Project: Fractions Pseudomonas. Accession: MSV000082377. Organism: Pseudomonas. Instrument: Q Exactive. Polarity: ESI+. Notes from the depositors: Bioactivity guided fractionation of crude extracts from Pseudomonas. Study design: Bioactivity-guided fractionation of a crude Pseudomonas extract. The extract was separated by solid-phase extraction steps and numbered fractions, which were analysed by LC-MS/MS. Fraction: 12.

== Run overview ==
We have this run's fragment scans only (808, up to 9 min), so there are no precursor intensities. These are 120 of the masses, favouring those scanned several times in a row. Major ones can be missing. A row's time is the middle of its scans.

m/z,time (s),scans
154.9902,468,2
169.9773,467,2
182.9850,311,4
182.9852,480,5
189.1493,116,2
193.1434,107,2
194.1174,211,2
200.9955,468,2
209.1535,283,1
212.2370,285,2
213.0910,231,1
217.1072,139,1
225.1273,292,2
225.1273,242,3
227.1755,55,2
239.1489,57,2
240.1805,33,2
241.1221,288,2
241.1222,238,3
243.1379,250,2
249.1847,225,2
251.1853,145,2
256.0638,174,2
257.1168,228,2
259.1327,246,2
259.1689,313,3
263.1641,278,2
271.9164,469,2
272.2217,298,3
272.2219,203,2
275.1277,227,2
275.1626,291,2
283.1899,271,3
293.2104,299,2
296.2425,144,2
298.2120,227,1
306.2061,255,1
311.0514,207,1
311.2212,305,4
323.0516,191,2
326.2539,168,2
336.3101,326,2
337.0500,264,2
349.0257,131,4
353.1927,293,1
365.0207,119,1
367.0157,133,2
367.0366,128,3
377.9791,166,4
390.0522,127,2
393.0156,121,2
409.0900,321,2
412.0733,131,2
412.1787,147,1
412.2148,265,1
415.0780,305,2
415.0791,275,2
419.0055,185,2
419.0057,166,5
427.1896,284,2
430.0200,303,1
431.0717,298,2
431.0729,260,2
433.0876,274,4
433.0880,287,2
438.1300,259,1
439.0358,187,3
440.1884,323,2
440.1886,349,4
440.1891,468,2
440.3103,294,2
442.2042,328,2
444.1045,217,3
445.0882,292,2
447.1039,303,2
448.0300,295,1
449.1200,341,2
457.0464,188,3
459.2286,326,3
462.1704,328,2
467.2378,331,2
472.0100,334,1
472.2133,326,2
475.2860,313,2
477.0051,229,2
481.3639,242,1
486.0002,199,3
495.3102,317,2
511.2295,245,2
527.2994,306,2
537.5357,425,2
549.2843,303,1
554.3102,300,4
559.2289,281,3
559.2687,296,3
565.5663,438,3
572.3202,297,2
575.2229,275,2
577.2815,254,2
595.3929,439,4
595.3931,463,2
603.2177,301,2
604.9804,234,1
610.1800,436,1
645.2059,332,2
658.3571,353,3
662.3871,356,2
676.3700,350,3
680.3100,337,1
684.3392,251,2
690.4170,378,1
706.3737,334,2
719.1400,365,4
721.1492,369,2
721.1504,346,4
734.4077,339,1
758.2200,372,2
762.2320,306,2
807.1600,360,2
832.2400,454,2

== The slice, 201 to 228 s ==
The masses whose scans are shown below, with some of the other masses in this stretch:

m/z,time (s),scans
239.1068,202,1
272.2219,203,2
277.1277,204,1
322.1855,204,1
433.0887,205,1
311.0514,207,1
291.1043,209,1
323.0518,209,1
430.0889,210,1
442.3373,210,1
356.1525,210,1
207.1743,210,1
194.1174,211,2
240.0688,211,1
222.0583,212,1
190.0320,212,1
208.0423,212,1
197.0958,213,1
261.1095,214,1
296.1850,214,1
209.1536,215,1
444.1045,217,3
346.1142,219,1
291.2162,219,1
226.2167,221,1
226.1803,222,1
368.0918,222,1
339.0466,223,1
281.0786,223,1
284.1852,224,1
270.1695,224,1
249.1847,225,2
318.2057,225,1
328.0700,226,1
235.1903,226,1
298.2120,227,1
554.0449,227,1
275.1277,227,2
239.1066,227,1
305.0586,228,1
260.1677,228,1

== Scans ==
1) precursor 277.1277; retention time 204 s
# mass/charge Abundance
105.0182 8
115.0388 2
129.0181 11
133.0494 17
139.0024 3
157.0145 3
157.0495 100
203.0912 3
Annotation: Fragments: 157.0495 C7H9O4+, 133.0494 C5H9O4+. [M+H]+, C12H20O7, CCOC(=O)C(O)(CC(=O)OCC)CC(=O)OCC, Triethyl citrate [level 2]. Compound class: Organic acids and derivatives / Carboxylic acids and derivatives.

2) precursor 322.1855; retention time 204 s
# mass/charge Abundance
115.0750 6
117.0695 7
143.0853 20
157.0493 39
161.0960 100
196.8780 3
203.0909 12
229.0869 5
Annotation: Ion C14H28NO7+, likely [M+NH4]+ of C14H24O7; structure open. A better scan would help confirm this.

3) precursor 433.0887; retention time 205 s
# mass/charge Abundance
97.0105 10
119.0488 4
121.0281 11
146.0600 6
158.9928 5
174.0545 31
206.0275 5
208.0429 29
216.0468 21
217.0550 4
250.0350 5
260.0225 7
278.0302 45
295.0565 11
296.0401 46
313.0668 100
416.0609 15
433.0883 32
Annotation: Ion C20H21N2O5S2+, likely [M+H]+ of C20H20N2O5S2; structure open.

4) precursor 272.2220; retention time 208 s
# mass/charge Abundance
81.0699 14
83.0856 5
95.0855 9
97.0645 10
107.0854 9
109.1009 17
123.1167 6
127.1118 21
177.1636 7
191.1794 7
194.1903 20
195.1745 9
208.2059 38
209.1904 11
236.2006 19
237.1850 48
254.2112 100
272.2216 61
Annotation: Assigned product ions: 254.2112 C15H28NO2+, 237.1850 C15H25O2+, 208.2059 C14H26N+, 127.1118 C8H15O+. Ion C15H30NO3+, likely [M+H]+ of C15H29NO3; structure open.

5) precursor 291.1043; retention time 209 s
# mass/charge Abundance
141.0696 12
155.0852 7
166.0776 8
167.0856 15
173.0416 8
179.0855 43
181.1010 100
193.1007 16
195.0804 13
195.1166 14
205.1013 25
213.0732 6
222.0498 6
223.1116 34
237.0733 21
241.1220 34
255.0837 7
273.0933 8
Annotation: Ion formula C16H19O3S+; adduct and structure open.

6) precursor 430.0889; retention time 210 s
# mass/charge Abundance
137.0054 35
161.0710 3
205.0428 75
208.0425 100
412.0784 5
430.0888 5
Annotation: Assigned product ions: 412.0784 C20H18N3O3S2+, 208.0425 C10H10NO2S+, 205.0428 C10H9N2OS+, 137.0054 C7H5OS+. Ion C20H20N3O4S2+, likely [M+H]+ of C20H19N3O4S2; structure open.

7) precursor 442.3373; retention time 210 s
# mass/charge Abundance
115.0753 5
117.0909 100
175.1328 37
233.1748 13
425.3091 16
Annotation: Likely PPG (7), CC(O)COC(C)COC(C)COC(C)COC(C)COC(C)COC(C)CO (C21H44O8, [M+NH4]+). Likely class: Organooxygen compounds.
Chance of each structure for C21H44O8 [M+NH4]+:
PPG (7), CC(O)COC(C)COC(C)COC(C)COC(C)COC(C)COC(C)CO: 0.76
CC(O)COCC(C)OCC(C)OCC(C)OCC(C)OCC(C)OCC(C)O: 0.04
none of these: 0.20

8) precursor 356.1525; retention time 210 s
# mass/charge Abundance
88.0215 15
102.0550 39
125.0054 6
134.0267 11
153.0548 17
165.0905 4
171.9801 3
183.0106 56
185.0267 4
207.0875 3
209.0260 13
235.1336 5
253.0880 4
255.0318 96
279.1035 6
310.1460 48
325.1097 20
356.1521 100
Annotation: Assigned product ions: 310.1460 C16H24NO3S+, 255.0318 C11H11O5S+, 183.0106 C8H7O3S+. Ion C17H26NO5S+, likely [M+H]+ of C17H25NO5S; structure open. Likely class: Carboxylic acids and derivatives.

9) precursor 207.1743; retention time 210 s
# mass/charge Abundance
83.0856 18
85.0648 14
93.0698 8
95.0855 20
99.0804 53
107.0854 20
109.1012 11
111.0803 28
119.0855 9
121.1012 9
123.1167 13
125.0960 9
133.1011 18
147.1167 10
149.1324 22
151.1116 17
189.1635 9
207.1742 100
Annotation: Fragment formulas: 111.0803 C7H11O+, 99.0804 C6H11O+. Ion C14H23O+, likely [M+H]+ of C14H22O; structure open.

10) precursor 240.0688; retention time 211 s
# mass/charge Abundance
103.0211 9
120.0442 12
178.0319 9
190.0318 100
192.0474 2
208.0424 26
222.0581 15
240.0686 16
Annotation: Assigned ions: 222.0581 C11H12NO2S+, 208.0424 C10H10NO2S+, 190.0318 C10H8NOS+. Ion C11H14NO3S+, likely [M+H]+ of C11H13NO3S; structure open.
Chance of each structure for C11H13NO3S [M+H]+:
COC(O)C1CSC(c2ccccc2O)=N1 (in silico): 0.09
COCC1(O)CSC(c2ccccc2O)=N1 (in silico): 0.04
COC1(CO)CSC(c2ccccc2O)=N1 (in silico): 0.03
COC1SC(c2ccccc2O)=NC1CO (in silico): 0.03
none of these: 0.81

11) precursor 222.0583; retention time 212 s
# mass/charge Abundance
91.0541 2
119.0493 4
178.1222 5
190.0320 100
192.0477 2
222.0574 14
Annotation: Elutes with scan 10, and together they fit one molecule, C11H13NO3S, as [M+H]+ there and [M+H-H2O]+ here. The ion is then C11H12NO2S+.
Chance of each structure for C11H11NO2S [M+H]+:
2-[4-(methoxymethyl)-1,3-thiazol-2-yl]phenol, COCc1csc(-c2ccccc2O)n1: 0.07
4-[4-(methoxymethyl)-1,3-thiazol-2-yl]phenol, COCc1csc(-c2ccc(O)cc2)n1: 0.06
none of these: 0.87

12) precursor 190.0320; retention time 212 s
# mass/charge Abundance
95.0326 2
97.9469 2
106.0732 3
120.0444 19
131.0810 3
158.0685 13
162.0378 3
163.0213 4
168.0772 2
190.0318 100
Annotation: Fragment formulas: 163.0213 C9H7OS+, 162.0378 C9H8NS+, 120.0444 C7H6NO+. Ion formula probably C10H8NOS+.
Chance of each structure for C10H7NOS [M+H]+:
5-ethynyl-3-phenyl-1,4,2-oxathiazole, C#CC1ON=C(c2ccccc2)S1: 0.11
none of these: 0.89

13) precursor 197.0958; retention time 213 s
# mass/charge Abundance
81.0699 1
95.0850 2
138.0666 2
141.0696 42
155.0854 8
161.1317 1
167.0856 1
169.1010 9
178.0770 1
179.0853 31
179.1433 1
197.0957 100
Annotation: Ion C14H13O+, likely [M+H]+ of C14H12O; structure open.
Chance of each structure for C14H12O [M+H]+:
1-Keto-1,2,3,4-tetrahydrophenanthrene, O=C1CCCc2c1ccc1ccccc21: 0.12
2,3-dihydro-1H-phenanthren-4-one, O=C1CCCc2ccc3ccccc3c21: 0.06
none of these: 0.82

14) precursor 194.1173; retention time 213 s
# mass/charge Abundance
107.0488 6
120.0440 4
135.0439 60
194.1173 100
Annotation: Ion formula C11H16NO2+; adduct and structure open.

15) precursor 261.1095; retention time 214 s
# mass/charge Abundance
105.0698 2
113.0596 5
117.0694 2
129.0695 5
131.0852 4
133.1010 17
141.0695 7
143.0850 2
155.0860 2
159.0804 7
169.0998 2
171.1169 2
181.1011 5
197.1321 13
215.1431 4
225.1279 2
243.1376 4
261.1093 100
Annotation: Ion formula probably C13H18NaO4+. Another ion of the same compound would help confirm this.

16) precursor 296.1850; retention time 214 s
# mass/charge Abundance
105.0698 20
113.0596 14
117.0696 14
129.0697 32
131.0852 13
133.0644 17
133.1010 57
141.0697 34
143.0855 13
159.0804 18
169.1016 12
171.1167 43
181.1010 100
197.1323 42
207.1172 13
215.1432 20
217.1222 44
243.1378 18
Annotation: Ion C16H26NO4+, likely [M+NH4]+ of C16H22O4; structure open.

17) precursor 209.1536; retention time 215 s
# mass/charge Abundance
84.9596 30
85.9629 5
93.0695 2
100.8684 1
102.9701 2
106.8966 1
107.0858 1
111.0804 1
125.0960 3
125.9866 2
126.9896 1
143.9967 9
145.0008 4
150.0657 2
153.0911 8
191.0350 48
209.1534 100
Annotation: Ion formula probably C13H21O2+. Another ion of the same compound would help confirm this.

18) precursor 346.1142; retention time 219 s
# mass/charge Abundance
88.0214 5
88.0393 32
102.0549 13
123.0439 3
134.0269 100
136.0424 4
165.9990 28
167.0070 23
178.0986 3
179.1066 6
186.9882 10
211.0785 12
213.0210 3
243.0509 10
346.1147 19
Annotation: Ion formula probably C15H24NO4S2+.

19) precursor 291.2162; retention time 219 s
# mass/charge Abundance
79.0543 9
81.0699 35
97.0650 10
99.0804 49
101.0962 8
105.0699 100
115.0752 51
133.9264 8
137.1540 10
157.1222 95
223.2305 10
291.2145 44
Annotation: Ion C15H31O5+, likely [M+H]+ of C15H30O5; structure open.

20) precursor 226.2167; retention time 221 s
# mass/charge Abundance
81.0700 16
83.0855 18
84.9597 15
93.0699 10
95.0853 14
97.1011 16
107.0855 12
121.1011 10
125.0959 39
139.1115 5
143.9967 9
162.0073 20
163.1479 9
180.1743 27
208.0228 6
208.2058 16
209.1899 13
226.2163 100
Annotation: Assigned ions: 180.1743 C12H22N+, 125.0959 C8H13O+. Ion formula C14H28NO+; adduct and structure open.

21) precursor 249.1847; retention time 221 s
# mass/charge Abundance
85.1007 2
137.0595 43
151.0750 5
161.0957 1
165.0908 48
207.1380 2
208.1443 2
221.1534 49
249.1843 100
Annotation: Ion formula C16H25O2+; adduct and structure open.

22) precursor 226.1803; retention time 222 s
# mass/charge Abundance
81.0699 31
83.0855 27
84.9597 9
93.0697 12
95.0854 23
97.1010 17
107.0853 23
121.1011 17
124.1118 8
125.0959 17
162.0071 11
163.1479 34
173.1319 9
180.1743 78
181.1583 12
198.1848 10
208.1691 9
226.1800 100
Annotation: Fragments: 180.1743 C12H22N+, 163.1479 C12H19+, 107.0853 C8H11+, 95.0854 C7H11+, 83.0855 C6H11+, 81.0699 C6H9+. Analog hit: Brassylic acid | O=C(O)CCCCCCCCCCCC(=O)O | [M+H-H2O]+ | delta -0.9840 | +HN -O. That gives C13H24NO2+. The link is tentative.

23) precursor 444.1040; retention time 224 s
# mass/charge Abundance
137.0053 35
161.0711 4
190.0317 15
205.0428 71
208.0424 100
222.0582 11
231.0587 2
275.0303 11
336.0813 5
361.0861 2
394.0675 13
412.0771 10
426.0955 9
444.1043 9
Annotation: Ion C21H22N3O4S2+, likely [M+H]+ of C21H21N3O4S2; structure open.

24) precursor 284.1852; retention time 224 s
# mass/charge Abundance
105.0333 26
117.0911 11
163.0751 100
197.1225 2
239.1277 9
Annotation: Ion formula probably C15H26NO4+. Some main peaks are unassigned, so the spectrum may be mixed.

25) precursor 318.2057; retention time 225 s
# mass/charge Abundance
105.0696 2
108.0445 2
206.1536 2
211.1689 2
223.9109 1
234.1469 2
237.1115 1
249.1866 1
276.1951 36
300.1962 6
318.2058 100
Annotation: Ion formula C19H28NO3+; adduct and structure open.

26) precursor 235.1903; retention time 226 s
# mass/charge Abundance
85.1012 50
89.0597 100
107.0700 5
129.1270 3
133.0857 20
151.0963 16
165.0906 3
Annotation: Ion C12H27O4+, likely [M+H]+ of C12H26O4; structure open. Likely class: Organooxygen compounds.
Chance of each structure for C12H26O4 [M+H]+:
2-[2-(2-hexoxyethoxy)ethoxy]ethanol, CCCCCCOCCOCCOCCO: 0.55
2-[2-[2-(4-methylpentoxy)ethoxy]ethoxy]ethanol, CC(C)CCCOCCOCCOCCO: 0.11
CCC(C)CCOCCOCCOCCO (in silico): 0.03
none of these: 0.31

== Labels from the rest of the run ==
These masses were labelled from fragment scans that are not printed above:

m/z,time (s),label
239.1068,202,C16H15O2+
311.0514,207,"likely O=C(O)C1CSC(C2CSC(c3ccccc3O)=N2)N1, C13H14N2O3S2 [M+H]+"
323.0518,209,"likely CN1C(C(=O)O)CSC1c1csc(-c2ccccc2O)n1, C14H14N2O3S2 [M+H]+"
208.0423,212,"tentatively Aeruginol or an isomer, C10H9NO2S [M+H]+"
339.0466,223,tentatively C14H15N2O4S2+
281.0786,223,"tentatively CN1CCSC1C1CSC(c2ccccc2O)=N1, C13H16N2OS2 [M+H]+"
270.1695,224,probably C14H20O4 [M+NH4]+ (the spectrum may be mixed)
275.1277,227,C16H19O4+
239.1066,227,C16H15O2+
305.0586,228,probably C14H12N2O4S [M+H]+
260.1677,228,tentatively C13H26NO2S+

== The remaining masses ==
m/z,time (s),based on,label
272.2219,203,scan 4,probably C15H29NO3 [M+H]+
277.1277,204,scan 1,"putatively Triethyl citrate, C12H20O7 [M+H]+, usually a lab contaminant"
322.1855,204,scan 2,probably C14H24O7 [M+NH4]+
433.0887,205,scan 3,probably C20H20N2O5S2 [M+H]+
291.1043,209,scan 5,C16H19O3S+
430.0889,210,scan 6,probably C20H19N3O4S2 [M+H]+
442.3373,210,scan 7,"likely PPG (7), C21H44O8 [M+NH4]+, usually a lab contaminant"
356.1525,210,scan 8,probably C17H25NO5S [M+H]+
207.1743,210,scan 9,probably C14H22O [M+H]+
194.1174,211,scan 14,C11H16NO2+
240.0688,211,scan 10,probably C11H13NO3S [M+H]+
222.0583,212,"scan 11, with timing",probably [M+H-H2O]+ of the molecule that gives 240.0688 (C11H13NO3S)
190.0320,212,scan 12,tentatively C10H8NOS+
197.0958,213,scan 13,probably C14H12O [M+H]+
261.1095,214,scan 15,tentatively C13H18NaO4+
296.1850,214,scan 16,probably C16H22O4 [M+NH4]+
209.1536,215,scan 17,tentatively C13H21O2+
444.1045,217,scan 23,probably C21H21N3O4S2 [M+H]+
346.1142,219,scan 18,tentatively C15H24NO4S2+
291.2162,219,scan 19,probably C15H30O5 [M+H]+
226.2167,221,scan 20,C14H28NO+
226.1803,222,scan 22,C13H24NO2+
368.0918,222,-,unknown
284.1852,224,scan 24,tentatively C15H26NO4+ (the spectrum may be mixed)
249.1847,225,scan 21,C16H25O2+
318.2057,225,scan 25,C19H28NO3+
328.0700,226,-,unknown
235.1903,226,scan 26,probably C12H26O4 [M+H]+
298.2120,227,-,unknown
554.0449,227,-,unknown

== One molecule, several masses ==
- At 211 s, 2 masses probably come from one molecule, C11H13NO3S: 240.0688 [M+H]+ and 222.0583 [M+H-H2O]+.